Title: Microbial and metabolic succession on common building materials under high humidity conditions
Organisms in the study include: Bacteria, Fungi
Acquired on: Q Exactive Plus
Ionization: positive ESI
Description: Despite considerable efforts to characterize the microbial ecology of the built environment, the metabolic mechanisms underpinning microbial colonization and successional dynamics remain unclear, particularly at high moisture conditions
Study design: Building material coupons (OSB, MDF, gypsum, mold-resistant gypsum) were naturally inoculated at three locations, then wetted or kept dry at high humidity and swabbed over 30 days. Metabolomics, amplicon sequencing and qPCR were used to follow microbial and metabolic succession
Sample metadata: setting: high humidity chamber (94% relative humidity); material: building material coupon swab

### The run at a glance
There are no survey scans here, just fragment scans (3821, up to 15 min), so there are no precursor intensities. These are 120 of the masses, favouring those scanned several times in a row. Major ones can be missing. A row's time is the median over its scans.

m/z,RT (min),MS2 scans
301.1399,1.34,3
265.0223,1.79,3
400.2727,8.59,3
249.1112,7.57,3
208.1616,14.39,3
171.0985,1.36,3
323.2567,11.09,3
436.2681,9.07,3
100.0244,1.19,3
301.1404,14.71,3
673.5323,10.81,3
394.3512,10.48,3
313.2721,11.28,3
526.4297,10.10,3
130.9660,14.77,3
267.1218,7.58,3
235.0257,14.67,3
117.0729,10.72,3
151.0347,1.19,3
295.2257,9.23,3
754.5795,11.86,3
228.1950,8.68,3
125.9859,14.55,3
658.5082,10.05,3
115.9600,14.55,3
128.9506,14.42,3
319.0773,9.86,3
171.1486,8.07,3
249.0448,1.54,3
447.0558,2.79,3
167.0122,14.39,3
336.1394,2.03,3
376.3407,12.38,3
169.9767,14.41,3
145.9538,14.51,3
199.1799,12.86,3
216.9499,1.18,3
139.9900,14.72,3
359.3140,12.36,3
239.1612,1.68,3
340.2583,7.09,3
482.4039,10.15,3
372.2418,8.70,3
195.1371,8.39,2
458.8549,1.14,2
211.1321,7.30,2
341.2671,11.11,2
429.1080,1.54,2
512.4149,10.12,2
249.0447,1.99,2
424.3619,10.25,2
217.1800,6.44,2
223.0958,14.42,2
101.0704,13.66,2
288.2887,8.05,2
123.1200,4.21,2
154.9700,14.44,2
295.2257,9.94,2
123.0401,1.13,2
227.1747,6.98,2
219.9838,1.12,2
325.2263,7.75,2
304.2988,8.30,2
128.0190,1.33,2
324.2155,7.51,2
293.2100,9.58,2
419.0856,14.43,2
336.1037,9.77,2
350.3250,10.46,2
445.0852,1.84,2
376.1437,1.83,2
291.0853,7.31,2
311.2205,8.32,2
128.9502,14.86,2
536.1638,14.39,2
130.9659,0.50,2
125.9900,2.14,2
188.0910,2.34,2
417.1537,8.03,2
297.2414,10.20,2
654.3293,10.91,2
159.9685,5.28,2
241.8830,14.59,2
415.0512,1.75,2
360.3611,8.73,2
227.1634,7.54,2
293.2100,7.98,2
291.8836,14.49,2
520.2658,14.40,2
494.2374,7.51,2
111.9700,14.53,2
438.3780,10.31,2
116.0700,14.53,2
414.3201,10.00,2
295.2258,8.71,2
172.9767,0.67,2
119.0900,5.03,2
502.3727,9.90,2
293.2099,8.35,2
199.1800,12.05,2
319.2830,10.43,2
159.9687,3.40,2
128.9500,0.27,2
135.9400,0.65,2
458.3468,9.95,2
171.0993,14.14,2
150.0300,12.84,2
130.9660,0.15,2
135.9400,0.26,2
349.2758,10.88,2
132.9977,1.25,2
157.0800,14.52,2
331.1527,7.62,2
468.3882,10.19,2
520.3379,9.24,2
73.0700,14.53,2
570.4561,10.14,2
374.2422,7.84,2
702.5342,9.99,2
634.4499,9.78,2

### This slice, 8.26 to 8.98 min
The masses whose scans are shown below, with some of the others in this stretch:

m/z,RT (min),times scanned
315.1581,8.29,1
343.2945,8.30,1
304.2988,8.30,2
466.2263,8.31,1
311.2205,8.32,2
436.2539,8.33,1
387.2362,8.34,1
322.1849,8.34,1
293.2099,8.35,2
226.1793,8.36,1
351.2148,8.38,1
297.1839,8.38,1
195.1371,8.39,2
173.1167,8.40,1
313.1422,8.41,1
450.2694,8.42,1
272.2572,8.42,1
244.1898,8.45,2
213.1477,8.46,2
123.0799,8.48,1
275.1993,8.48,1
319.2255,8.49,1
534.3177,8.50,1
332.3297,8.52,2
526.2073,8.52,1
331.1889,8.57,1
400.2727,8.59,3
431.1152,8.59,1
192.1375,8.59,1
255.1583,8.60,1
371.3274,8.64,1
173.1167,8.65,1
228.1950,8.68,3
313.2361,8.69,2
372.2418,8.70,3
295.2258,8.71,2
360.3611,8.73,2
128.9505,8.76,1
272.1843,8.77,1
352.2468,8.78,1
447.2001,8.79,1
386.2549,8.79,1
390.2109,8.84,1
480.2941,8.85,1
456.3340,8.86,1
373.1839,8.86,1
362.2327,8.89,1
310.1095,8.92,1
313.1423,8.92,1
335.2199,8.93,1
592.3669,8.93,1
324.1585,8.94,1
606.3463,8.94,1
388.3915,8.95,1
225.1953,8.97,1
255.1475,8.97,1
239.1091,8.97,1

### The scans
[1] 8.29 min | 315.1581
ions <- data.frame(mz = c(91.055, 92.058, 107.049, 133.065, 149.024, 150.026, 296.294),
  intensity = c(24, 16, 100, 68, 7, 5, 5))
C19H22O4, [M+H]+: Platyphyllonol or an isomer (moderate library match). C(=O)(CCc1ccc(O)cc1)CC(O)CCc1ccc(O)cc1.
Peak formulas, by exact mass:
  133.065: C9H9O+ loss of C10H14O3
  107.049: C7H7O+

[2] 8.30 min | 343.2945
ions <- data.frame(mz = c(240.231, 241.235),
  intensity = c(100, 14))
Composition C19H39N2O3+; not identified further. Confidence 1.00.
Peak formulas, by exact mass:
  240.231: C15H30NO+ loss of C4H9NO2

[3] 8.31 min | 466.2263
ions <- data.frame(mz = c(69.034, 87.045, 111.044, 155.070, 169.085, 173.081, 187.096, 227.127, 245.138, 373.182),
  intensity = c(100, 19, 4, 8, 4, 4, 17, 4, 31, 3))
Tentatively CC(O)CC(=O)OC(C)CC(=O)OC(C)CC(=O)OC(C)CC(=O)OC(C)CC(=O)O (C20H32O11, [M+NH4]+). Confidence 0.60. Class: Carboxylic acids and derivatives.
Peak formulas, by exact mass:
  245.138: C12H21O5+
  227.127: C12H19O4+
  187.096: C9H15O4+
  155.070: C8H11O3+
  111.044: C6H7O2+
  87.045: C4H7O2+
  69.034: C4H5O+
Possible structures for C20H32O11 [M+NH4]+ (probability):
  CC(O)CC(=O)OC(C)CC(=O)OC(C)CC(=O)OC(C)CC(=O)OC(C)CC(=O)O 0.60
  other 0.40

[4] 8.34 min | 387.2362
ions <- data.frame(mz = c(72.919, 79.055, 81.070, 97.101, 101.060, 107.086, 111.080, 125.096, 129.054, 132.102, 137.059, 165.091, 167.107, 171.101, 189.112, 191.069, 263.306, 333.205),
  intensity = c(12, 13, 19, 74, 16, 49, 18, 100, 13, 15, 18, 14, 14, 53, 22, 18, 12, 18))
Composition C20H35O7+; not identified further. Confidence 0.99.
Peak formulas, by exact mass:
  333.205: C20H29O4+ loss of 3 H2O
  191.069: C11H11O3+
  189.112: C9H17O4+ loss of C11H18O3
  171.101: C9H15O3+
  167.107: C10H15O2+
  165.091: C10H13O2+
  137.059: C8H9O2+
  129.054: C6H9O3+
  125.096: C8H13O+
  111.080: C7H11O+
  107.086: C8H11+
  101.060: C5H9O2+
  97.101: C7H13+
  81.070: C6H9+
  79.055: C6H7+

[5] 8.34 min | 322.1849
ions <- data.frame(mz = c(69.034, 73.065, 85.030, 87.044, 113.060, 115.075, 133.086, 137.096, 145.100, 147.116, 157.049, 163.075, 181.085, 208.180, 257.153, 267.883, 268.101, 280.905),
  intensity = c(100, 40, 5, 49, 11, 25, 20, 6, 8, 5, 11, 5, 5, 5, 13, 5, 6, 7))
Ion C14H28NO7+, likely [M+NH4]+ of C14H24O7; structure open. Confidence 0.92.
Peak formulas, by exact mass:
  163.075: C10H11O2+
  157.049: C7H9O4+
  147.116: C11H15+
  145.100: C11H13+
  137.096: C9H13O+
  133.086: C6H13O3+ loss of C8H15NO4
  115.075: C6H11O2+
  113.060: C6H9O2+
  87.044: C4H7O2+
  73.065: C4H9O+
  69.034: C4H5O+
Possible structures for C14H24O7 [M+NH4]+ (probability):
  CCOC(=O)CC(C)OC(=O)CC(C)OC(=O)CC(C)O 0.39
  other 0.61

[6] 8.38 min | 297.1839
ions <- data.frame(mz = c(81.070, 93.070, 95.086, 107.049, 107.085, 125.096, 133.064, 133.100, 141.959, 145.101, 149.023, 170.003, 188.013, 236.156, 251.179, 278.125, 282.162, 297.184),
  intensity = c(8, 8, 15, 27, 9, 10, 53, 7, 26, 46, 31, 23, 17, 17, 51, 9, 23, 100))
Composition C20H25O2+; not identified further. Confidence 1.00.
Peak formulas, by exact mass:
  297.184: C20H25O2+ (precursor)
  282.162: C19H22O2+•
  251.179: C19H23+ loss of CH2O2
  236.156: C18H20+•
  145.101: C11H13+ loss of C9H12O2
  133.100: C10H13+ loss of C10H12O2
  133.064: C9H9O+ loss of C11H16O
  125.096: C8H13O+ loss of C12H12O
  107.085: C8H11+ loss of C12H14O2
  107.049: C7H7O+ loss of C13H18O
  95.086: C7H11+
  93.070: C7H9+
  81.070: C6H9+

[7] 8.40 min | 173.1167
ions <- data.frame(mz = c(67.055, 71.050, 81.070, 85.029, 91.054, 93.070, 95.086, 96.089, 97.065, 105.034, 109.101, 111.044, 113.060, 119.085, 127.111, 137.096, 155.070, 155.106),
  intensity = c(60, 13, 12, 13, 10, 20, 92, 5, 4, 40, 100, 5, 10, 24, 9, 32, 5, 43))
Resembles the [M+H]+ spectrum of gamma-Decalactone (CCCCCCC1CCC(=O)O1, m/z 171.1380); the precursor differs by +O -CH2. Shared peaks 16, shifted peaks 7. Formula C9H16O3, [M+H]+. The formula is firmer than the structure.
Peak formulas, by exact mass:
  155.106: C9H15O2+ loss of H2O
  137.096: C9H13O+ loss of 2 H2O
  119.085: C9H11+ loss of 3 H2O
  113.060: C6H9O2+ loss of C3H8O
  111.044: C6H7O2+
  109.101: C8H13+ loss of CH2O2 + H2O
  97.065: C6H9O+ loss of C3H8O2
  95.086: C7H11+ loss of C2H6O3
  93.070: C7H9+
  91.054: C7H7+
  85.029: C4H5O2+ loss of C5H12O
  81.070: C6H9+ loss of C3H8O3
  71.050: C4H7O+ loss of C5H10O2
  67.055: C5H7+ loss of C4H10O3

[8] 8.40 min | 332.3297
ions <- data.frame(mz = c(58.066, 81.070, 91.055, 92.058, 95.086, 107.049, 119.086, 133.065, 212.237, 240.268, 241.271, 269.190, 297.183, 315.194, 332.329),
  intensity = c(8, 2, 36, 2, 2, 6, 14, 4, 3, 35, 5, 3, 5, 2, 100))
Benzyl-dimethyl-tetradecylammonium, CCCCCCCCCCCCCC[N+](C)(C)Cc1ccccc1 or a close isomer (C23H42N, [M]+). Confidence 0.91.
Peak formulas, by exact mass:
  332.329: C23H42N+ (precursor)
  240.268: C16H34N+ loss of C7H8
  212.237: C14H30N+ loss of C9H12
  119.086: C9H11+
  95.086: C7H11+
  91.055: C7H7+
  81.070: C6H9+
  58.066: C3H8N+

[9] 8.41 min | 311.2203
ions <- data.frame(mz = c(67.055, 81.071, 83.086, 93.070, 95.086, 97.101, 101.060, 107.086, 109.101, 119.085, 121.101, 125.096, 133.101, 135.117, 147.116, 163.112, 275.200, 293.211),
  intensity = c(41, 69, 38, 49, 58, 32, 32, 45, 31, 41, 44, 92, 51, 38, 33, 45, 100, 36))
Composition C18H31O4+; not identified further. Confidence 1.00.
Peak formulas, by exact mass:
  293.211: C18H29O3+ loss of H2O
  275.200: C18H27O2+ loss of 2 H2O
  163.112: C11H15O+ loss of C7H16O3
  147.116: C11H15+ loss of C7H16O4
  135.117: C10H15+ loss of C8H16O4
  133.101: C10H13+ loss of C8H18O4
  125.096: C8H13O+ loss of C10H18O3
  121.101: C9H13+ loss of C9H18O4
  119.085: C9H11+ loss of C9H20O4
  109.101: C8H13+
  107.086: C8H11+
  101.060: C5H9O2+
  97.101: C7H13+
  95.086: C7H11+
  93.070: C7H9+
  83.086: C6H11+
  81.071: C6H9+
  67.055: C5H7+

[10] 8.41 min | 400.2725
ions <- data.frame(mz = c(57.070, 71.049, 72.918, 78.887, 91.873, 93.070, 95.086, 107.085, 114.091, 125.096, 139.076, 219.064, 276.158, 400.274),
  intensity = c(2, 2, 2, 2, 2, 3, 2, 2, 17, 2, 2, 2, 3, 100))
Fragments with one fitting formula: 139.076 C8H11O2+, 125.096 C8H13O+, 107.085 C8H11+, 93.070 C7H9+, 71.049 C4H7O+, 57.070 C4H9+. No confident formula. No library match.

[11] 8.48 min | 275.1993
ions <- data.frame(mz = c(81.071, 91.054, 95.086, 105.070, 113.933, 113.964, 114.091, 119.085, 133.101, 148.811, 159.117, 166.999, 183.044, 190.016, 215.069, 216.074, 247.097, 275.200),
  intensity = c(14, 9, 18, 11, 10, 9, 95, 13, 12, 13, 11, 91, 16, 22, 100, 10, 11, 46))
Fragments with one fitting formula: 159.117 C12H15+, 133.101 C10H13+, 119.085 C9H11+, 105.070 C8H9+, 95.086 C7H11+, 91.054 C7H7+. No confident formula. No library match.

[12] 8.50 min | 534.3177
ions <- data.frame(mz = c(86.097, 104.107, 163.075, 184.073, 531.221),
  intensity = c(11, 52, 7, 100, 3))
Likely the lipid PC 18:2 (C26H48NO8P, [M+H]+). Confidence 0.87.
Peak formulas, by exact mass:
  184.073: C5H15NO4P+
  163.075: C10H11O2+
  104.107: C5H14NO+
  86.097: C5H12N+

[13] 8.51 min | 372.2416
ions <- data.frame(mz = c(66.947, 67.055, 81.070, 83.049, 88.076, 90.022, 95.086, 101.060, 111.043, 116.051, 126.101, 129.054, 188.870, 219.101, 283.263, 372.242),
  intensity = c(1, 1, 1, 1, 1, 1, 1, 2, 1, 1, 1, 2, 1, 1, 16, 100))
Fragments with one fitting formula: 129.054 C6H9O3+, 101.060 C5H9O2+, 95.086 C7H11+, 88.076 C4H10NO+, 83.049 C5H7O+, 81.070 C6H9+. No confident formula. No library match.

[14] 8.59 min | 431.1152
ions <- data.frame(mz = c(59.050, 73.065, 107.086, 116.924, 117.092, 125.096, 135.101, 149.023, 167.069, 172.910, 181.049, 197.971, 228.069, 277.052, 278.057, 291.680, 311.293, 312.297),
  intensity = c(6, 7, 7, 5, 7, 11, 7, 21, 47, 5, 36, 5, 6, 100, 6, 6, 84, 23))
Fragments with one fitting formula: 135.101 C6H15O3+, 125.096 C8H13O+, 117.092 C6H13O2+, 107.086 C8H11+, 73.065 C4H9O+. No confident formula. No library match.

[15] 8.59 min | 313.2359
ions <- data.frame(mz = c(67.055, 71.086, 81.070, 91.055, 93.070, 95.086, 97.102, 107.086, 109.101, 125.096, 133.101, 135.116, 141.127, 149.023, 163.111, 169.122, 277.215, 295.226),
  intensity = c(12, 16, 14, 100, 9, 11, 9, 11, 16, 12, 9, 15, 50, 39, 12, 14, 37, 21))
Composition C18H33O4+; not identified further. Confidence 1.00.
Peak formulas, by exact mass:
  295.226: C18H31O3+ loss of H2O
  277.215: C18H29O2+ loss of 2 H2O
  169.122: C10H17O2+ loss of C8H16O2
  163.111: C11H15O+
  141.127: C9H17O+ loss of C9H16O3
  135.116: C10H15+ loss of C8H18O4
  133.101: C10H13+
  125.096: C8H13O+ loss of C10H20O3
  109.101: C8H13+
  107.086: C8H11+
  97.102: C7H13+
  95.086: C7H11+
  93.070: C7H9+
  91.055: C7H7+
  81.070: C6H9+
  71.086: C5H11+
  67.055: C5H7+

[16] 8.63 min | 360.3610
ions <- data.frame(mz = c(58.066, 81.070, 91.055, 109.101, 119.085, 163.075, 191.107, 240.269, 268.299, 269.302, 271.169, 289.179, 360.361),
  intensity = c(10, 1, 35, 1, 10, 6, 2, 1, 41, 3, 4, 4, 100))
Cetalkonium, CCCCCCCCCCCCCCCC[N+](C)(C)Cc1ccccc1 or a close isomer (C25H46N, [M]+). Confidence 0.91.
Peak formulas, by exact mass:
  360.361: C25H46N+ (precursor)
  268.299: C18H38N+ loss of C7H8
  119.085: C9H11+
  91.055: C7H7+
  58.066: C3H8N+

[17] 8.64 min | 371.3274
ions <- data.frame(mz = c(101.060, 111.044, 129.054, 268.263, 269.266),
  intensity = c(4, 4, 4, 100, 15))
Composition C21H43N2O3+; not identified further. Confidence 1.00.
Peak formulas, by exact mass:
  268.263: C17H34NO+ loss of C4H9NO2
  101.060: C5H9O2+

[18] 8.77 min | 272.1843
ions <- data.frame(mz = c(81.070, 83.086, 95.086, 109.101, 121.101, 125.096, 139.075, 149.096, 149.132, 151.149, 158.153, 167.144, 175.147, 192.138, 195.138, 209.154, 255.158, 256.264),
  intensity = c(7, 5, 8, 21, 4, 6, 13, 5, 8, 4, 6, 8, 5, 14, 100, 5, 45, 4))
Composition C14H26NO4+; not identified further. Confidence 1.00.
Peak formulas, by exact mass:
  255.158: C14H23O4+ loss of NH3
  209.154: C13H21O2+ loss of CH5NO2
  195.138: C12H19O2+ loss of C2H7NO2
  192.138: C12H18NO+
  175.147: C13H19+
  167.144: C11H19O+ loss of C3H7NO3
  158.153: C9H20NO+ loss of C5H6O3
  149.132: C11H17+ loss of C3H9NO4
  149.096: C10H13O+
  139.075: C8H11O2+ loss of C6H15NO2
  125.096: C8H13O+ loss of C6H13NO3
  121.101: C9H13+ loss of C5H13NO4
  109.101: C8H13+ loss of C6H13NO4
  95.086: C7H11+ loss of C7H15NO4
  83.086: C6H11+ loss of C8H15NO4
  81.070: C6H9+ loss of C8H17NO4

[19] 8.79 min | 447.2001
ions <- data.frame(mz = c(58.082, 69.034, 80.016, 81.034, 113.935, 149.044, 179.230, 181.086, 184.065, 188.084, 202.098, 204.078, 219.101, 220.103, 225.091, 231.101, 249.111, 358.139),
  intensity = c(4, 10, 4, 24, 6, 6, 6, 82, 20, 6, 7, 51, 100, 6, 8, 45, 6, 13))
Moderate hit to epiyangambin, COc1cc(C2OCC3C(c4cc(OC)c(OC)c(OC)c4)OCC23)cc(OC)c1OC; C24H30O8 as [M+H]+. The formula is firmer than the structure.
Peak formulas, by exact mass:
  249.111: C14H17O4+ loss of C10H14O4
  231.101: C14H15O3+
  219.101: C13H15O3+
  204.078: C12H12O3+•
  181.086: C10H13O3+
  81.034: C5H5O+

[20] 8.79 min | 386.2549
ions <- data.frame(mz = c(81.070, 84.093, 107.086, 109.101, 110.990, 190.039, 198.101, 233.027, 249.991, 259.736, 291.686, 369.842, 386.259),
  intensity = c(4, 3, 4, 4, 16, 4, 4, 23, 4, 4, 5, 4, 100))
Fragments with one fitting formula: 109.101 C8H13+, 107.086 C8H11+, 81.070 C6H9+. No confident formula. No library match.

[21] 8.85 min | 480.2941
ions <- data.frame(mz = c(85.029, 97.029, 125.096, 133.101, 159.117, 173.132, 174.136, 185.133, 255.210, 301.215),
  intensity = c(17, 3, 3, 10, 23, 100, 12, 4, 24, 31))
Composition C26H42NO7+; not identified further. Confidence 0.99. Class: Prenol lipids.
Peak formulas, by exact mass:
  301.215: C20H29O2+ loss of C6H13NO5
  255.210: C19H27+
  173.132: C13H17+
  159.117: C12H15+
  133.101: C10H13+
  85.029: C4H5O2+

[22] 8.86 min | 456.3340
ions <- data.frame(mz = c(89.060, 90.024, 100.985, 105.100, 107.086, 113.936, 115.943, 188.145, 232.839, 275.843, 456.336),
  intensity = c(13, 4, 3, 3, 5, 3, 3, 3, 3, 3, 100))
Fragments with one fitting formula: 107.086 C8H11+, 89.060 C4H9O2+. No confident formula. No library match.

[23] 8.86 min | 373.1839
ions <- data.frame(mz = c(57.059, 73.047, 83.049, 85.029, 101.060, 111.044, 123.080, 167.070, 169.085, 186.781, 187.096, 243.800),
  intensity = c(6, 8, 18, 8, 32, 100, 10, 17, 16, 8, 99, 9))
Composition C18H29O8+; not identified further. Confidence 0.96.
Peak formulas, by exact mass:
  187.096: C9H15O4+ loss of C9H14O4
  169.085: C9H13O3+
  167.070: C9H11O3+
  123.080: C8H11O+
  111.044: C6H7O2+
  101.060: C5H9O2+
  85.029: C4H5O2+
  83.049: C5H7O+

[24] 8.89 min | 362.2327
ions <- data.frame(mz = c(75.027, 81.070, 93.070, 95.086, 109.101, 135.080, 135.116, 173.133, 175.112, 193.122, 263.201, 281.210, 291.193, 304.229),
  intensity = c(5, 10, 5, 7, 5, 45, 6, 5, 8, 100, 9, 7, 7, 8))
Likely Bisphenol A bis(2-hydroxypropyl) ether, CC(O)COc1ccc(C(C)(C)c2ccc(OCC(C)O)cc2)cc1 (C21H28O4, [M+NH4]+). Confidence 0.85.
Peak formulas, by exact mass:
  281.210: C17H29O3+ loss of C4H3NO
  263.201: C17H27O2+ loss of C4H5NO2
  193.122: C12H17O2+ from *C(C)(C)c1ccc(OCC(C)O)cc1
  175.112: C12H15O+ loss of C9H17NO3
  173.133: C13H17+ loss of C8H15NO4
  135.116: C10H15+
  135.080: C9H11O+
  109.101: C8H13+
  95.086: C7H11+
  93.070: C7H9+
  81.070: C6H9+
Possible structures for C21H28O4 [M+NH4]+ (probability):
  Bisphenol A bis(2-hydroxypropyl) ether, CC(O)COc1ccc(C(C)(C)c2ccc(OCC(C)O)cc2)cc1 0.85
  other 0.15

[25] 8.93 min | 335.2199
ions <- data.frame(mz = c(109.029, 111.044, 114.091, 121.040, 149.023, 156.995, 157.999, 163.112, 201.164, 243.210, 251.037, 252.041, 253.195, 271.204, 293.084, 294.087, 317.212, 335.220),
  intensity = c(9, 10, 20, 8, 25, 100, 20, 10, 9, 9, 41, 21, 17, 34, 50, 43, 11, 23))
Tentative composition C20H31O4+. Much of the strong signal is not assigned to this ion.

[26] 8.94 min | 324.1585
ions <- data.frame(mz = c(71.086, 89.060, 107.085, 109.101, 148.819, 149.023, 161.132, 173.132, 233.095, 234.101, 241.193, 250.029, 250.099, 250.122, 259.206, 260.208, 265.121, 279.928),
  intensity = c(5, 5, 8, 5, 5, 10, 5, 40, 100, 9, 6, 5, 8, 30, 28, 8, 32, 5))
Tentative composition C20H22NO3+. Confidence 0.51.
Peak formulas, by exact mass:
  265.121: C18H17O2+ loss of C2H5NO
  250.122: C17H16NO+ loss of C3H6O2
  233.095: C17H13O+ loss of C3H9NO2
  173.132: C13H17+ loss of C7H5NO3
  161.132: C12H17+ loss of C8H5NO3
  149.023: C8H5O3+ loss of C12H17N
  109.101: C8H13+
  107.085: C8H11+
  71.086: C5H11+

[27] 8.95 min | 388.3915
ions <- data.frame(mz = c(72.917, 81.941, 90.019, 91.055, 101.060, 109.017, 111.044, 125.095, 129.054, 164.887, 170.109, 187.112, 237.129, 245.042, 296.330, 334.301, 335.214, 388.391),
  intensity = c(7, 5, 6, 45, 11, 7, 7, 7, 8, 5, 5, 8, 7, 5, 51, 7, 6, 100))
Fragments with one fitting formula: 129.054 C6H9O3+, 111.044 C6H7O2+, 101.060 C5H9O2+, 91.055 C7H7+. Candidate ion formulas, none certain: C27H50N+ 0.26. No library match.

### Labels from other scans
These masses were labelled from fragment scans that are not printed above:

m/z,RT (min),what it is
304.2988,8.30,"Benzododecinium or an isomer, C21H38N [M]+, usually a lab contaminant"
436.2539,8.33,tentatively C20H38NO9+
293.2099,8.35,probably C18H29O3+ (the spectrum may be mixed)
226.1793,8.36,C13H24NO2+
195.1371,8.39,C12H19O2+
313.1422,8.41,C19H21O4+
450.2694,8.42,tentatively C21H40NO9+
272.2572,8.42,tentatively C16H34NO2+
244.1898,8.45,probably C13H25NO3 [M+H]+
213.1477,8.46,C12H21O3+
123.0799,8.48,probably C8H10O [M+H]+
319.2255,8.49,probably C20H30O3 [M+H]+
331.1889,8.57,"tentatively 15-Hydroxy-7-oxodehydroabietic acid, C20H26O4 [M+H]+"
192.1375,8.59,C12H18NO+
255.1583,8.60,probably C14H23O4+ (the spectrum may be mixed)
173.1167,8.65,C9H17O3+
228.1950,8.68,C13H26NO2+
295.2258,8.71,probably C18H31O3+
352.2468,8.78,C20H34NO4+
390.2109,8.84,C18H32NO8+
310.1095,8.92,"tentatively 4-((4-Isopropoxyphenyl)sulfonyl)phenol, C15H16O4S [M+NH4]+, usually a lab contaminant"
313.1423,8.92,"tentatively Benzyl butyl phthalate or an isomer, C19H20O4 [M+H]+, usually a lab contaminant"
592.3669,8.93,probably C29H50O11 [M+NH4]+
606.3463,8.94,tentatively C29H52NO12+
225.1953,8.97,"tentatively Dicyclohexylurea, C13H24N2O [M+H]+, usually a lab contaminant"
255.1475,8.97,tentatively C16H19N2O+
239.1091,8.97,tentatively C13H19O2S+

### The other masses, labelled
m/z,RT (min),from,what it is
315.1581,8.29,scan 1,"tentatively Platyphyllonol or an isomer, C19H22O4 [M+H]+"
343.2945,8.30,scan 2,C19H39N2O3+
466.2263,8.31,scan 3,"tentatively CC(O)CC(=O)OC(C)CC(=O)OC(C)CC(=O)OC(C)CC(=O)OC(C)CC(=O)O, C20H32O11 [M+NH4]+"
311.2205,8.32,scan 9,C18H31O4+
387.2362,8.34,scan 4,C20H35O7+
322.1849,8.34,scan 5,probably C14H24O7 [M+NH4]+
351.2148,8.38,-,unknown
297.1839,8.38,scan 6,C20H25O2+
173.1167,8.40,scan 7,probably C9H16O3 [M+H]+
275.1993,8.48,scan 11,unknown
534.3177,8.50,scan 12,"likely PC 18:2, C26H48NO8P [M+H]+"
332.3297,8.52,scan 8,"Benzyl-dimethyl-tetradecylammonium or an isomer, C23H42N [M]+, usually a lab contaminant"
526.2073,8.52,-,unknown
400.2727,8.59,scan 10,unknown
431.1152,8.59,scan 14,unknown
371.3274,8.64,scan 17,C21H43N2O3+
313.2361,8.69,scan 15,C18H33O4+
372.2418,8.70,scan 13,unknown
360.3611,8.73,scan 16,"Cetalkonium or an isomer, C25H46N [M]+, usually a lab contaminant"
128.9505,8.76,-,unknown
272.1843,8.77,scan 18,C14H26NO4+
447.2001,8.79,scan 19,"tentatively epiyangambin or an isomer, C24H30O8 [M+H]+"
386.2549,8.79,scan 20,unknown
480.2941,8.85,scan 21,C26H42NO7+
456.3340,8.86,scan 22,unknown
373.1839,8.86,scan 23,C18H29O8+
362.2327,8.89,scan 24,"likely Bisphenol A bis(2-hydroxypropyl) ether, C21H28O4 [M+NH4]+"
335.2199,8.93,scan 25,tentatively C20H31O4+ (the spectrum may be mixed)
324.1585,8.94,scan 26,tentatively C20H22NO3+
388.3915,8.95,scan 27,unknown